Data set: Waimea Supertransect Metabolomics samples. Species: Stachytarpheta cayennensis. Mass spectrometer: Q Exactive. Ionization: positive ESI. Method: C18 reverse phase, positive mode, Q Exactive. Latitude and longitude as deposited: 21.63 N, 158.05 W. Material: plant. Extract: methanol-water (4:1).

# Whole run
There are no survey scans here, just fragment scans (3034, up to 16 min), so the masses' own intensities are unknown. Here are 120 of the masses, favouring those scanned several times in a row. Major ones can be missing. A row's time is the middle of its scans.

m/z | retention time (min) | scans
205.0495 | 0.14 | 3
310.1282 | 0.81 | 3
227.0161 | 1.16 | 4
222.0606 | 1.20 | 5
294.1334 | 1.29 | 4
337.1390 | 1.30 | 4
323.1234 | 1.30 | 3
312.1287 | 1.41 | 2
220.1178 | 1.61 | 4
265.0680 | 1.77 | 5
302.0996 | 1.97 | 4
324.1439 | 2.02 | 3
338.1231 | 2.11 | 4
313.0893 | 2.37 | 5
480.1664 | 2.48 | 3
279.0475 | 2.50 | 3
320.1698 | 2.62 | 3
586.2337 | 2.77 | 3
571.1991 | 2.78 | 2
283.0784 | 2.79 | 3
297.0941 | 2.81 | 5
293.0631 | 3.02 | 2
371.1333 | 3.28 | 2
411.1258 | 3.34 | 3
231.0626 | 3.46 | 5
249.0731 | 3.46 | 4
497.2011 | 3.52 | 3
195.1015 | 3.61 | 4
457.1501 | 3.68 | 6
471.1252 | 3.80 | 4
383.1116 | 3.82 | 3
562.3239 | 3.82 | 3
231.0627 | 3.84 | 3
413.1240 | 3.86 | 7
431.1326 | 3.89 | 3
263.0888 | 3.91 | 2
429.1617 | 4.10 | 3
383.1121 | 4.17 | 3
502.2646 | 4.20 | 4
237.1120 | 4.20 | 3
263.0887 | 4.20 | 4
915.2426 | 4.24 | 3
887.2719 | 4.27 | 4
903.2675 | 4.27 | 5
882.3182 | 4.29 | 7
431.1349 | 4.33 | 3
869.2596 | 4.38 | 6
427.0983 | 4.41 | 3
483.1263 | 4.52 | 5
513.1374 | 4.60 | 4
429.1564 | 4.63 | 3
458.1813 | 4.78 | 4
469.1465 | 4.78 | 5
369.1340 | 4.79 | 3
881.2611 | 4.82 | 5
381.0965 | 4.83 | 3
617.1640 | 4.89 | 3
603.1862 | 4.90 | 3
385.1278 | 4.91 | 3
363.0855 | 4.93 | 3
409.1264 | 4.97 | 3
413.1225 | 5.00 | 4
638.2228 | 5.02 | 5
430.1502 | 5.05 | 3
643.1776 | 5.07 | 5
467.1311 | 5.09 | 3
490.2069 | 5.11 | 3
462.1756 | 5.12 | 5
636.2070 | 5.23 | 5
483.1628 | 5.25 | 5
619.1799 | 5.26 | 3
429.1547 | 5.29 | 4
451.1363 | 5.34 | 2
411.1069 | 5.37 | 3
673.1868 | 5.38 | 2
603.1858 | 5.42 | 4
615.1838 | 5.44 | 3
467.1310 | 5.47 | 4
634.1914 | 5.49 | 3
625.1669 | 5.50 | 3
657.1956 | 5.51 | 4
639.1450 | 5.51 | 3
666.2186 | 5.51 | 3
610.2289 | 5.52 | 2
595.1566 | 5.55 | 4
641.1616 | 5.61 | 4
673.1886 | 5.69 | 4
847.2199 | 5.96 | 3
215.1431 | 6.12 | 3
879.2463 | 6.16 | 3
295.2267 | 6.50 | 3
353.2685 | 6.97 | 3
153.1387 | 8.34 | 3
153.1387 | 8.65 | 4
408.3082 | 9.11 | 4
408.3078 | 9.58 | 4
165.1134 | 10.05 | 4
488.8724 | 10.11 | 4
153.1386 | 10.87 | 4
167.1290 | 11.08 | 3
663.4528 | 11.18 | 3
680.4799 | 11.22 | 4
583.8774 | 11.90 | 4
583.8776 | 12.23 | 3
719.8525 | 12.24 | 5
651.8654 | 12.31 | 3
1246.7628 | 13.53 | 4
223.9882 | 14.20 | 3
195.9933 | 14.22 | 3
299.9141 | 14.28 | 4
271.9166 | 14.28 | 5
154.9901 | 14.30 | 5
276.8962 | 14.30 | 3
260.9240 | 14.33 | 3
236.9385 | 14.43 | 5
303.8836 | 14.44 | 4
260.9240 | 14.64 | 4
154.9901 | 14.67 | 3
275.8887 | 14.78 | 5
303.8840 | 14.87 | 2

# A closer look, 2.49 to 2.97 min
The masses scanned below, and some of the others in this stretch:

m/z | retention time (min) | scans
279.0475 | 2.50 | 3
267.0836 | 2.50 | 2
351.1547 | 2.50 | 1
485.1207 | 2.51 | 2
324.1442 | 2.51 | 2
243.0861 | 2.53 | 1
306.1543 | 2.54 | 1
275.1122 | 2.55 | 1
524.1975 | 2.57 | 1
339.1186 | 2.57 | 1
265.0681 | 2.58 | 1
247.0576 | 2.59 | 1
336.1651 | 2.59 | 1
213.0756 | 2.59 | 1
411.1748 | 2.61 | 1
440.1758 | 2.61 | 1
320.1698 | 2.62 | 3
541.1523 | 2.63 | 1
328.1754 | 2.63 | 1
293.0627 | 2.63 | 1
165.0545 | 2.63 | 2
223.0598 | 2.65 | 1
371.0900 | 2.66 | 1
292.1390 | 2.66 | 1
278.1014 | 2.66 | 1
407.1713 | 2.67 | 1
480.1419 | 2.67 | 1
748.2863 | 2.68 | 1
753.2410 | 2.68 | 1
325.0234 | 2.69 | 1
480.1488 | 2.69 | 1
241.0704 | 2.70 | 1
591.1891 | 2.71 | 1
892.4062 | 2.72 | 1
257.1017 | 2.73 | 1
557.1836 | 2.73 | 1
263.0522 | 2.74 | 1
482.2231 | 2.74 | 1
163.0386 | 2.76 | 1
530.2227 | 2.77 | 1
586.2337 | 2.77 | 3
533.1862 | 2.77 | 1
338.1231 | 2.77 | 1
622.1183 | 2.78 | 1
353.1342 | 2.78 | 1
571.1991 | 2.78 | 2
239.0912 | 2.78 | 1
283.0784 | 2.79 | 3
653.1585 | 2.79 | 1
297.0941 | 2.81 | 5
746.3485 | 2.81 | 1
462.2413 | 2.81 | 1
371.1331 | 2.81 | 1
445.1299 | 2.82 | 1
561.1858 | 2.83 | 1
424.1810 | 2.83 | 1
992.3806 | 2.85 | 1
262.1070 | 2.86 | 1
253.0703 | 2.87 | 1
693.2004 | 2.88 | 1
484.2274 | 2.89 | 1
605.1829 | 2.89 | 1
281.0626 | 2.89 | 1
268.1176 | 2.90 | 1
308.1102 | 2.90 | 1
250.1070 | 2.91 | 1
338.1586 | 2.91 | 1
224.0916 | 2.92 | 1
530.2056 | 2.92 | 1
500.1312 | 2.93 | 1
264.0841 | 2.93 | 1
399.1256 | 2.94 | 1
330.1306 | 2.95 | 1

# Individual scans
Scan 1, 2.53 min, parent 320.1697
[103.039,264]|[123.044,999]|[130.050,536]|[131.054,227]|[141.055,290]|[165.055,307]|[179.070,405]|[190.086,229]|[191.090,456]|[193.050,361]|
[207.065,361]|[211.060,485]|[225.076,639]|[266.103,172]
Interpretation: Best ion formula, uncertain: C14H26NO7+. (p = 0.78).
Assigned peaks: 225.076 = C11H13O5+; 207.065 = C11H11O4+; 190.086 = C11H12NO2+; 165.055 = C9H9O3+; 141.055 = C7H9O3+; 123.044 = C7H7O2+; 103.039 = C4H7O3+

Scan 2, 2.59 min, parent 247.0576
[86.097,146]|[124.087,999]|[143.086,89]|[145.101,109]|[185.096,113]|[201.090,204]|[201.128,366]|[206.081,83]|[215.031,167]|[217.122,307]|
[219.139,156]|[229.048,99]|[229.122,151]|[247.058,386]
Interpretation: Mass differences fit CH4O to 215.031. Small ions: 124.087 C6H10N3+, 86.097 C5H12N+.

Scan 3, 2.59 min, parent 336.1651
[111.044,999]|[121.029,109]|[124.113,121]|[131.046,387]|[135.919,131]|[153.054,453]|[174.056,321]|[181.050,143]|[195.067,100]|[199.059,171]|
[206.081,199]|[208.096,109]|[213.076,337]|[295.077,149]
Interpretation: Small ions: 111.044 C6H7O2+.

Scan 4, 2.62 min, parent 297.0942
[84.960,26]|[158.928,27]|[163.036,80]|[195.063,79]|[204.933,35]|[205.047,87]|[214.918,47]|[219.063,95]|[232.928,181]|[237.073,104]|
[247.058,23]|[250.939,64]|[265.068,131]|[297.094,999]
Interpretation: Likely formula C12H18O7 ([M+Na]+, ion C12H18NaO7+). (p = 0.73).
Assigned peaks: 297.094 = C12H18NaO7+ (precursor); 265.068 = C11H14NaO6+ loss of CH4O; 237.073 = C10H14NaO5+ loss of C2H4O2; 219.063 = C10H12NaO4+ loss of C2H6O3; 205.047 = C9H10NaO4+ loss of C3H8O3; 195.063 = C8H12NaO4+; 163.036 = C7H8NaO3+

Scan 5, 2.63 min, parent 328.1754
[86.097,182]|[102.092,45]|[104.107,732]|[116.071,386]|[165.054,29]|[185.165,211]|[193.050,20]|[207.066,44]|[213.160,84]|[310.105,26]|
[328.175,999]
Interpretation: Best ion formula, uncertain: C16H26NO6+. Another ion of the same compound would help confirm this. (p = 0.59).
Assigned peaks: 328.175 = C16H26NO6+ (precursor); 116.071 = C5H10NO2+; 104.107 = C5H14NO+; 102.092 = C5H12NO+; 86.097 = C5H12N+

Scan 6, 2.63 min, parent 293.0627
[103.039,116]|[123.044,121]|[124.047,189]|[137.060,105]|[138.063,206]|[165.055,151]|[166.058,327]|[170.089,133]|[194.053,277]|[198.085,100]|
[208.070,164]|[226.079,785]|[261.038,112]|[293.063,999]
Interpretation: Ion formula C12H14NaO7+; adduct and structure open. Another ion of the same compound would help confirm this. Much of the strong signal is not assigned to this ion.

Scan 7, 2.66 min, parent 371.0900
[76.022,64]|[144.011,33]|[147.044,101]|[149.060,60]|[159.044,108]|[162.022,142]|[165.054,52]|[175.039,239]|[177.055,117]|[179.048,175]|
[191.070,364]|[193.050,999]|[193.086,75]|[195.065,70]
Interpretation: Tentative formulas, best first: C15H19N2O7S+, score 0.21.

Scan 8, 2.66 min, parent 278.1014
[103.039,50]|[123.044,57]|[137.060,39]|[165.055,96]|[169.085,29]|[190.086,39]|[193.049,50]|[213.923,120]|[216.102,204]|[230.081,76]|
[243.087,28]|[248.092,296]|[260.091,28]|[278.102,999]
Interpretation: Mass differences fit CH2O to 248.092. Small ions: 123.044 C7H7O2+, 103.039 C4H7O3+.

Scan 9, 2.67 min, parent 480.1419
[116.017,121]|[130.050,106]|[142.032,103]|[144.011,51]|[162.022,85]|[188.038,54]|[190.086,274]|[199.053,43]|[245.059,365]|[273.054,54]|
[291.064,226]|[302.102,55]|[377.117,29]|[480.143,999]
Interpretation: Small ions: 130.050 C5H8NO3+.

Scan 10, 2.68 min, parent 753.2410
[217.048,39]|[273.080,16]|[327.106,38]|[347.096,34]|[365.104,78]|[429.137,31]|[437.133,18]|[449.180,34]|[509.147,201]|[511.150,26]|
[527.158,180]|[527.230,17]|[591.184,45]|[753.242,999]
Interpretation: Likely formula C29H46O21 ([M+Na]+, ion C29H46NaO21+). (p = 0.95).
Assigned peaks: 753.242 = C29H46NaO21+ (precursor); 527.158 = C18H32NaO16+; 509.147 = C18H30NaO15+; 449.180 = C21H30NaO9+; 429.137 = C17H26NaO11+; 365.104 = C21H17O6+; 347.096 = C12H20NaO10+; 327.106 = C13H20NaO8+; 217.048 = C10H10NaO4+

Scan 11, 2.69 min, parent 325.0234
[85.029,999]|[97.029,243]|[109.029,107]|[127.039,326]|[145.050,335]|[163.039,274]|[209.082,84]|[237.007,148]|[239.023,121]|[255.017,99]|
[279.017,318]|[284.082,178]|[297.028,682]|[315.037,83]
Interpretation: Mass differences fit C3H2O3 to 239.023. Small ions: 127.039 C6H7O3+, 109.029 C6H5O2+, 97.029 C5H5O2+, 85.029 C4H5O2+. Tentative formulas, best first: C10H13O10S+, score 0.40.

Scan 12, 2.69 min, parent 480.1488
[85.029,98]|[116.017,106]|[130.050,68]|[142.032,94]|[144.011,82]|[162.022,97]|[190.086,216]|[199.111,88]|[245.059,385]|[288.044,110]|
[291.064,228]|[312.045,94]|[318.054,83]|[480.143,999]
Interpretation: Small ions: 130.050 C5H8NO3+, 85.029 C4H5O2+.

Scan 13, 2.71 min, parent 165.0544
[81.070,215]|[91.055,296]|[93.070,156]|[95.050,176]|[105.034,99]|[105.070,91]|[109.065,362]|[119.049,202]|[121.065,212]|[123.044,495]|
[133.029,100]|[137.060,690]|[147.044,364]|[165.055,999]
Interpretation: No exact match. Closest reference: Hydroxyphenyllactic acid, O=C(O)C(O)Cc1ccc(O)cc1 ([M+H]+ 183.0652), shifted by -18.0106 (-H2O). Ion formula C9H9O3+. The scaffold is a hypothesis.
Assigned peaks: 165.055 = C9H9O3+ (precursor); 147.044 = C9H7O2+ loss of H2O; 137.060 = C8H9O2+ loss of CO; 123.044 = C7H7O2+ loss of C2H2O; 119.049 = C8H7O+ loss of CH2O2; 109.065 = C7H9O+ loss of C2O2; 105.034 = C7H5O+ loss of C2H4O2; 95.050 = C6H7O+ loss of C3H2O2; 93.070 = C7H9+ loss of C2O3; 91.055 = C7H7+ loss of C2H2O3; 81.070 = C6H9+ loss of C3O3

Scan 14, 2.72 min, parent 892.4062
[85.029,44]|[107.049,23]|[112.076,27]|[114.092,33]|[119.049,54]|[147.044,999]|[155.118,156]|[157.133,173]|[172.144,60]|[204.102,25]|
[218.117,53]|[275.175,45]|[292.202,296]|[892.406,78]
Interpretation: Best ion formula, uncertain: C43H62N3O17+. (p = 0.68).
Assigned peaks: 892.406 = C43H62N3O17+ (precursor); 292.202 = C16H26N3O2+; 275.175 = C16H23N2O2+; 218.117 = C13H16NO2+; 172.144 = C8H18N3O+; 157.133 = C8H17N2O+; 155.118 = C8H15N2O+; 147.044 = C9H7O2+; 119.049 = C8H7O+; 85.029 = C4H5O2+

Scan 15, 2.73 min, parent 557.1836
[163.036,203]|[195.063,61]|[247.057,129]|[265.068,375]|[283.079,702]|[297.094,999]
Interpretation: Best ion formula, uncertain: C23H34NaO14+. (p = 0.50).
Assigned peaks: 297.094 = C12H18NaO7+; 283.079 = C11H16NaO7+; 265.068 = C11H14NaO6+; 247.057 = C11H12NaO5+; 195.063 = C8H12NaO4+; 163.036 = C7H8NaO3+

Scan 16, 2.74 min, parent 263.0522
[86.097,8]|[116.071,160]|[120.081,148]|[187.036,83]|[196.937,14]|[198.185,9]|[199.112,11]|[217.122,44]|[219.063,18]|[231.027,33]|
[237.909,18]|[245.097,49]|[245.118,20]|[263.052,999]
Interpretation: Mass differences fit CH4O to 231.027, CO2 to 219.063. Small ions: 116.071 C5H10NO2+.

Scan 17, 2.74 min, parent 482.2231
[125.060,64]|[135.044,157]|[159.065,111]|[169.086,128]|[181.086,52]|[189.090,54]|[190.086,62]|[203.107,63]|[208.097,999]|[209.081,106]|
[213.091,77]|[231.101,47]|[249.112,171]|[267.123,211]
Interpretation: Best ion formula, uncertain: C20H36NO12+. (p = 0.70).
Assigned peaks: 249.112 = C14H17O4+; 231.101 = C14H15O3+; 213.091 = C14H13O2+; 209.081 = C11H13O4+; 208.097 = C11H14NO3+; 203.107 = C13H15O2+; 190.086 = C11H12NO2+; 181.086 = C10H13O3+; 169.086 = C9H13O3+; 159.065 = C7H11O4+; 135.044 = C8H7O2+; 125.060 = C7H9O2+

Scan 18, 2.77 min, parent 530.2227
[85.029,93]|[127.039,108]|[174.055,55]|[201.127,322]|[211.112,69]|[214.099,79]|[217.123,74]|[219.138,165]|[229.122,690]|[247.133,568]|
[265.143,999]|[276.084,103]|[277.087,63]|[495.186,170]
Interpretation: Likely formula C24H32O12 ([M+NH4]+, ion C24H36NO12+). (p = 0.99).
Assigned peaks: 495.186 = C24H31O11+ loss of H2O + NH3; 277.087 = C18H13O3+; 276.084 = C11H16O8+•; 265.143 = C15H21O4+; 247.133 = C15H19O3+; 229.122 = C15H17O2+; 219.138 = C14H19O2+; 217.123 = C14H17O2+; 211.112 = C15H15O+; 201.127 = C14H17O+; 174.055 = C10H8NO2+; 127.039 = C6H7O3+; 85.029 = C4H5O2+

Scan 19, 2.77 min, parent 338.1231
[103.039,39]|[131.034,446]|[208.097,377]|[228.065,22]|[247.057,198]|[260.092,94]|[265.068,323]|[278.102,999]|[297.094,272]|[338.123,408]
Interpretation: Best ion formula, uncertain: C16H20NO7+. (p = 0.58).
Assigned peaks: 338.123 = C16H20NO7+ (precursor); 278.102 = C14H16NO5+ loss of C2H4O2; 260.092 = C14H14NO4+ loss of C2H6O3; 208.097 = C11H14NO3+; 131.034 = C5H7O4+

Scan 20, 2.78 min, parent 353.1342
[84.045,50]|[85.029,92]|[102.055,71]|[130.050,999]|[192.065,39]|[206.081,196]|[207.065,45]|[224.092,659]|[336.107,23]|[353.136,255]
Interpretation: Best ion formula, uncertain: C16H21N2O7+. A better scan would help confirm this. (p = 0.75).
Assigned peaks: 353.136 = C16H21N2O7+ (precursor); 224.092 = C11H14NO4+; 207.065 = C11H11O4+; 206.081 = C11H12NO3+; 130.050 = C5H8NO3+; 102.055 = C4H8NO2+; 85.029 = C4H5O2+; 84.045 = C4H6NO+

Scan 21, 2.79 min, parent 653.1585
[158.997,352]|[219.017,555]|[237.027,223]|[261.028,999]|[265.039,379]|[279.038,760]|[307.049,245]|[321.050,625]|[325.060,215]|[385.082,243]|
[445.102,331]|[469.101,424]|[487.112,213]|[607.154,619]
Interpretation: Mass differences fit CH2O2 to 607.154. Tentative formulas, best first: C35H29N2O9S+, score 0.21.

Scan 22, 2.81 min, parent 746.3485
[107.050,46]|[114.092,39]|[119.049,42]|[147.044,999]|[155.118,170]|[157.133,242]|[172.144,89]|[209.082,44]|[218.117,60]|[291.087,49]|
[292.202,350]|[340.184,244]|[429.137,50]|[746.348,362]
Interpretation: Best ion formula, uncertain: C37H52N3O13+. (p = 0.58).
Assigned peaks: 746.348 = C37H52N3O13+ (precursor); 429.137 = C14H25N2O13+; 291.087 = C15H15O6+; 209.082 = C11H13O4+; 172.144 = C8H18N3O+; 157.133 = C8H17N2O+; 155.118 = C8H15N2O+; 147.044 = C9H7O2+; 119.049 = C8H7O+; 107.050 = C7H7O+

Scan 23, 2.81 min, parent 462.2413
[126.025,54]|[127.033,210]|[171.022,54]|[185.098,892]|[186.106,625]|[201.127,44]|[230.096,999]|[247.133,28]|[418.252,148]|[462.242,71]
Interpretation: Mass differences fit CO2 to 418.252. Tentative formulas, best first: C24H36N3O4S+, score 0.34.

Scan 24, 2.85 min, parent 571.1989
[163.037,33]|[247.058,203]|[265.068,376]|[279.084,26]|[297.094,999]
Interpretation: This mass peaks at the same time as that of scan 4, and the two masses fit one molecule, C12H18O7, as [M+Na]+ there and [2M+Na]+ here. The ion is then C24H36NaO14+.
Assigned peaks: 297.094 = C12H18NaO7+; 265.068 = C11H14NaO6+; 247.058 = C11H12NaO5+

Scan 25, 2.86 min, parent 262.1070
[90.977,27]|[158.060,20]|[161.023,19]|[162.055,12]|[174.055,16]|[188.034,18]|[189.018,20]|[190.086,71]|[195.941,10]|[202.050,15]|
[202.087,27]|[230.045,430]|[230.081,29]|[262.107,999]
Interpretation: Probably not a sample metabolite as such: calcium adduct ion, CaC8H20N3O4+. (p = 0.64)

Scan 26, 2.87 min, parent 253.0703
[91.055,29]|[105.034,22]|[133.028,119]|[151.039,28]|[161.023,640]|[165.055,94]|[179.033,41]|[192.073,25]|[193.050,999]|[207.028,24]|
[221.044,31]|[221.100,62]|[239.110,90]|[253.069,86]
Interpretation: Likely formula C12H12O6 ([M+H]+, ion C12H13O6+). (p = 0.83).
Assigned peaks: 253.069 = C12H13O6+ (precursor); 193.050 = C10H9O4+ loss of C2H4O2; 165.055 = C9H9O3+ loss of C3H4O3; 161.023 = C9H5O3+ loss of C3H8O3; 133.028 = C8H5O2+

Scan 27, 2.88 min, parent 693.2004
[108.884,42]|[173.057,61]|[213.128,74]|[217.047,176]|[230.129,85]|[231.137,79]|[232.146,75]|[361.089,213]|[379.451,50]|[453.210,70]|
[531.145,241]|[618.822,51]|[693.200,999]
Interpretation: Likely formula C30H38O17 ([M+Na]+, ion C30H38NaO17+). (p = 0.95).
Assigned peaks: 693.200 = C30H38NaO17+ (precursor); 361.089 = C16H18NaO8+; 232.146 = C15H20O2+•; 231.137 = C13H20NaO2+; 217.047 = C10H10NaO4+; 213.128 = C15H17O+; 173.057 = C9H10NaO2+

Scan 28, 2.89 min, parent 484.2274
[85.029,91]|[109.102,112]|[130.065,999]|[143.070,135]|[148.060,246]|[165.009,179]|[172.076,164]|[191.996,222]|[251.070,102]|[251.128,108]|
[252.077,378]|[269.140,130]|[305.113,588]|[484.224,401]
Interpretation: Small ions: 143.070 C7H11O3+, 130.065 C9H8N+, 109.102 C8H13+, 85.029 C4H5O2+.

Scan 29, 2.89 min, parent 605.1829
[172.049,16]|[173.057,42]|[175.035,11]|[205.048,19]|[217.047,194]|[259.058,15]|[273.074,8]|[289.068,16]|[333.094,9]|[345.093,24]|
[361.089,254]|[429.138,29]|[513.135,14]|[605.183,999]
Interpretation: Likely formula C27H34O14 ([M+Na]+, ion C27H34NaO14+). (p = 0.72).
Assigned peaks: 605.183 = C27H34NaO14+ (precursor); 429.138 = C17H26NaO11+; 361.089 = C16H18NaO8+; 289.068 = C13H14NaO6+; 259.058 = C12H12NaO5+; 217.047 = C10H10NaO4+; 205.048 = C9H10NaO4+; 173.057 = C9H10NaO2+

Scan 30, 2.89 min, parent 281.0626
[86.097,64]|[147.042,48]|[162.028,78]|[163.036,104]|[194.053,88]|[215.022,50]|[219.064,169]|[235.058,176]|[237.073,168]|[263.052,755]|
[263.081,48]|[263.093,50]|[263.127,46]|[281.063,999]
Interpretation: Likely formula C11H14O7 ([M+Na]+, ion C11H14NaO7+). (p = 0.86).
Assigned peaks: 281.063 = C11H14NaO7+ (precursor); 263.052 = C11H12NaO6+ loss of H2O; 237.073 = C10H14NaO5+ loss of CO2; 235.058 = C10H12NaO5+ loss of CH2O2; 219.064 = C10H12NaO4+ loss of CH2O3; 163.036 = C7H8NaO3+; 147.042 = C7H8NaO2+

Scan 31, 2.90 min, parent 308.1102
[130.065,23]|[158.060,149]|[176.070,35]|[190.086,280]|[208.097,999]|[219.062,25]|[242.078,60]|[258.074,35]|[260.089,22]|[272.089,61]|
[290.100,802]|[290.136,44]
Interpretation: Probably not a sample metabolite as such: calcium adduct ion, CaC7H23N3O6Na+. (p = 0.51)

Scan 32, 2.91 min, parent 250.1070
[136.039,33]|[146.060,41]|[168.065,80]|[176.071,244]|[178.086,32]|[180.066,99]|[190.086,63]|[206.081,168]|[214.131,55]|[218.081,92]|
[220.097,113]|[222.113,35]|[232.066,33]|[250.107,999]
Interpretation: Ion formula C13H16NO4+; adduct and structure open. (p = 0.99).
Assigned peaks: 250.107 = C13H16NO4+ (precursor); 222.113 = C12H16NO3+ loss of CO; 220.097 = C12H14NO3+ loss of CH2O; 218.081 = C12H12NO3+ loss of CH4O; 206.081 = C11H12NO3+ loss of C2H4O; 190.086 = C11H12NO2+ loss of C2H4O2; 180.066 = C9H10NO3+ loss of C4H6O; 178.086 = C10H12NO2+ loss of C3H4O2; 176.071 = C10H10NO2+ loss of C3H6O2; 168.065 = C8H10NO3+ loss of C5H6O; 146.060 = C9H8NO+; 136.039 = C7H6NO2+

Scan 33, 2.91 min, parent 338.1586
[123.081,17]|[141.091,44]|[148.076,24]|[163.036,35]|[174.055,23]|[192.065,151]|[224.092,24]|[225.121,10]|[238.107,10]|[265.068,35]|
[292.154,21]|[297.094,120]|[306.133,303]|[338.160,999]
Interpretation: Best ion formula, uncertain: C17H24NO6+. A better scan would help confirm this. (p = 0.69).
Assigned peaks: 338.160 = C17H24NO6+ (precursor); 306.133 = C16H20NO5+ loss of CH4O; 224.092 = C11H14NO4+; 192.065 = C10H10NO3+; 174.055 = C10H8NO2+; 148.076 = C9H10NO+; 141.091 = C8H13O2+; 123.081 = C8H11O+

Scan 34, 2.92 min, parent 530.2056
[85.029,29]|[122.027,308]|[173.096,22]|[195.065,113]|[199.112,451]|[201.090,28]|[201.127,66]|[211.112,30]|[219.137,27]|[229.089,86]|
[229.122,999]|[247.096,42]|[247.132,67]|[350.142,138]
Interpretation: Likely formula C24H35NO10S ([M+H]+, ion C24H36NO10S+). (p = 0.84).
Assigned peaks: 350.142 = C18H24NO4S+; 229.122 = C15H17O2+; 201.127 = C14H17O+; 199.112 = C14H15O+; 195.065 = C10H11O4+; 122.027 = C3H8NO2S+

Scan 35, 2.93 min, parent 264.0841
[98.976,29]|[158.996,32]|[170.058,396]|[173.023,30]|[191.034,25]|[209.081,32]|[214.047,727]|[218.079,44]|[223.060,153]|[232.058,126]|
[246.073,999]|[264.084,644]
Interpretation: Likely formula C11H15NO5 ([M+Na]+, ion C11H15NNaO5+). (p = 0.86).
Assigned peaks: 264.084 = C11H15NNaO5+ (precursor); 246.073 = C11H13NNaO4+ loss of H2O; 232.058 = C10H11NNaO4+ loss of CH4O; 223.060 = C11H11O5+; 218.079 = C10H13NNaO3+ loss of CH2O2; 170.058 = C9H9NNaO+ loss of C2H6O4

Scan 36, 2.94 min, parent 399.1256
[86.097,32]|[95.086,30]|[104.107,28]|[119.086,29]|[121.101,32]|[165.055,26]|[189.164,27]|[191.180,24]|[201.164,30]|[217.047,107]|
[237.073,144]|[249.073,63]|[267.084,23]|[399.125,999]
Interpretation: Mass differences fit C5H8O4 to 267.084, C6H10O5 to 237.073. Small ions: 121.101 C9H13+, 119.086 C9H11+, 104.107 C5H14NO+, 95.086 C7H11+, 86.097 C5H12N+.

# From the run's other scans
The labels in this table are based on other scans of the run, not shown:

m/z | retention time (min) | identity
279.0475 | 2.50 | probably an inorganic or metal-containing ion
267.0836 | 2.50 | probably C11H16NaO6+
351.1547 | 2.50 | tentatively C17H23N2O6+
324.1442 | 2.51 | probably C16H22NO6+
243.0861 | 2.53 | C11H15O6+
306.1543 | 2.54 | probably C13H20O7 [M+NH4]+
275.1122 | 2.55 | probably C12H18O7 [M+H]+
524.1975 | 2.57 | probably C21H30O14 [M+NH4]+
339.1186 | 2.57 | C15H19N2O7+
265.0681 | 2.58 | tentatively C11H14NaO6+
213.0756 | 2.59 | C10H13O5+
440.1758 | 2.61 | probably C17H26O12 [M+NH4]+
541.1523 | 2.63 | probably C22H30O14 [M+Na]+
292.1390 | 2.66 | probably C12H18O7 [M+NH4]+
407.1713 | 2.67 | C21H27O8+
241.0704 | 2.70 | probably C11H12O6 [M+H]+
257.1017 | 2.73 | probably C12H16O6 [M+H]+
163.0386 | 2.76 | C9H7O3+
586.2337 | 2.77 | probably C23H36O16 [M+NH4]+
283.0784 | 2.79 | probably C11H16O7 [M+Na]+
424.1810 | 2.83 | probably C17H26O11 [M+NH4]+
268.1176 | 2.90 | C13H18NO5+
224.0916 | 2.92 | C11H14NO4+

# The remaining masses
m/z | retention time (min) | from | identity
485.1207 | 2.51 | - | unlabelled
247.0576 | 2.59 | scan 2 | unlabelled
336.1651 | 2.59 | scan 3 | unlabelled
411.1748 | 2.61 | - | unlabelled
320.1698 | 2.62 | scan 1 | tentatively C14H26NO7+
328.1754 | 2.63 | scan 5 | tentatively C16H26NO6+
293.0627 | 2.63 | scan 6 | probably C12H14NaO7+ (the spectrum may be mixed)
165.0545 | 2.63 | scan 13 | C9H9O3+
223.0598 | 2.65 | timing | probably [M+H-H2O]+ of the molecule that gives 241.0704 (C11H12O6)
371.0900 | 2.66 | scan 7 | unlabelled
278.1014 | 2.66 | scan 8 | unlabelled
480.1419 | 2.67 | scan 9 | unlabelled
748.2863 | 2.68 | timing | probably [M+NH4]+ of the molecule that gives 753.2410 (C29H46O21)
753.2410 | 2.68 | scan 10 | probably C29H46O21 [M+Na]+
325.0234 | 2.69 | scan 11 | unlabelled
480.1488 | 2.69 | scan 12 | unlabelled
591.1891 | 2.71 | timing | probably [M+Na]+ of the molecule that gives 586.2337 (C23H36O16)
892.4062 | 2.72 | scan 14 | tentatively C43H62N3O17+
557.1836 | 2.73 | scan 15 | tentatively C23H34NaO14+
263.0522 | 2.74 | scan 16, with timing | probably [M+Na]+ of the molecule that gives 241.0704 (C11H12O6)
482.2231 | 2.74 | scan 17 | tentatively C20H36NO12+
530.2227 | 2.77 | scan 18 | probably C24H32O12 [M+NH4]+
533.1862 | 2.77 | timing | probably [M+H-2H2O]+ of the molecule that gives 586.2337 (C23H36O16)
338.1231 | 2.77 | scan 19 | tentatively C16H20NO7+
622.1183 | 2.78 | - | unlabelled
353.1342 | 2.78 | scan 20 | tentatively C16H21N2O7+
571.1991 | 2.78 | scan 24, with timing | probably [2M+Na]+ of the molecule that gives 297.0941 (C12H18O7)
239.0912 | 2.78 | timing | probably [M+H-H2O]+ of the molecule that gives 257.1017 (C12H16O6)
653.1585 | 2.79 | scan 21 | unlabelled
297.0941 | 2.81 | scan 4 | probably C12H18O7 [M+Na]+
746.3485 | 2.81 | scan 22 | tentatively C37H52N3O13+
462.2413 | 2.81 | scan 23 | unlabelled
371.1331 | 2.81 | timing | probably [M+H-2H2O]+ of the molecule that gives 424.1810 (C17H26O11)
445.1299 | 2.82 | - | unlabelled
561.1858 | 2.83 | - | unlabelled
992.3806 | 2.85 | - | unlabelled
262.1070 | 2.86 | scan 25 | probably a calcium adduct ion
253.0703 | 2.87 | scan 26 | probably C12H12O6 [M+H]+
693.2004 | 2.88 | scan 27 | probably C30H38O17 [M+Na]+
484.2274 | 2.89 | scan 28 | unlabelled
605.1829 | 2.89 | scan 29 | probably C27H34O14 [M+Na]+
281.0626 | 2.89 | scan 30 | probably C11H14O7 [M+Na]+
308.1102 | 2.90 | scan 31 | probably a calcium adduct ion
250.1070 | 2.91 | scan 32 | C13H16NO4+
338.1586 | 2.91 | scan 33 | tentatively C17H24NO6+
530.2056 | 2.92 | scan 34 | probably C24H35NO10S [M+H]+
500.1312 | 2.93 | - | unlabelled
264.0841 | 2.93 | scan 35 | probably C11H15NO5 [M+Na]+
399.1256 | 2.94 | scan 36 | unlabelled
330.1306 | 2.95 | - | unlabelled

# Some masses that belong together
- At 2.68 min, 2 masses probably come from one molecule, C29H46O21: 753.2410 [M+Na]+ and 748.2863 [M+NH4]+.
- At 2.70 min, 3 masses probably come from one molecule, C11H12O6: 241.0704 [M+H]+, 263.0522 [M+Na]+ and 223.0598 [M+H-H2O]+.
- At 2.73 min, 2 masses probably come from one molecule, C12H16O6: 257.1017 [M+H]+ and 239.0912 [M+H-H2O]+.
- At 2.77 min, 3 masses probably come from one molecule, C23H36O16: 586.2337 [M+NH4]+, 591.1891 [M+Na]+ and 533.1862 [M+H-2H2O]+.
- At 2.81 min, 2 masses probably come from one molecule, C12H18O7: 297.0941 [M+Na]+ and 571.1991 [2M+Na]+.
- At 2.83 min, 2 masses probably come from one molecule, C17H26O11: 424.1810 [M+NH4]+ and 371.1331 [M+H-2H2O]+.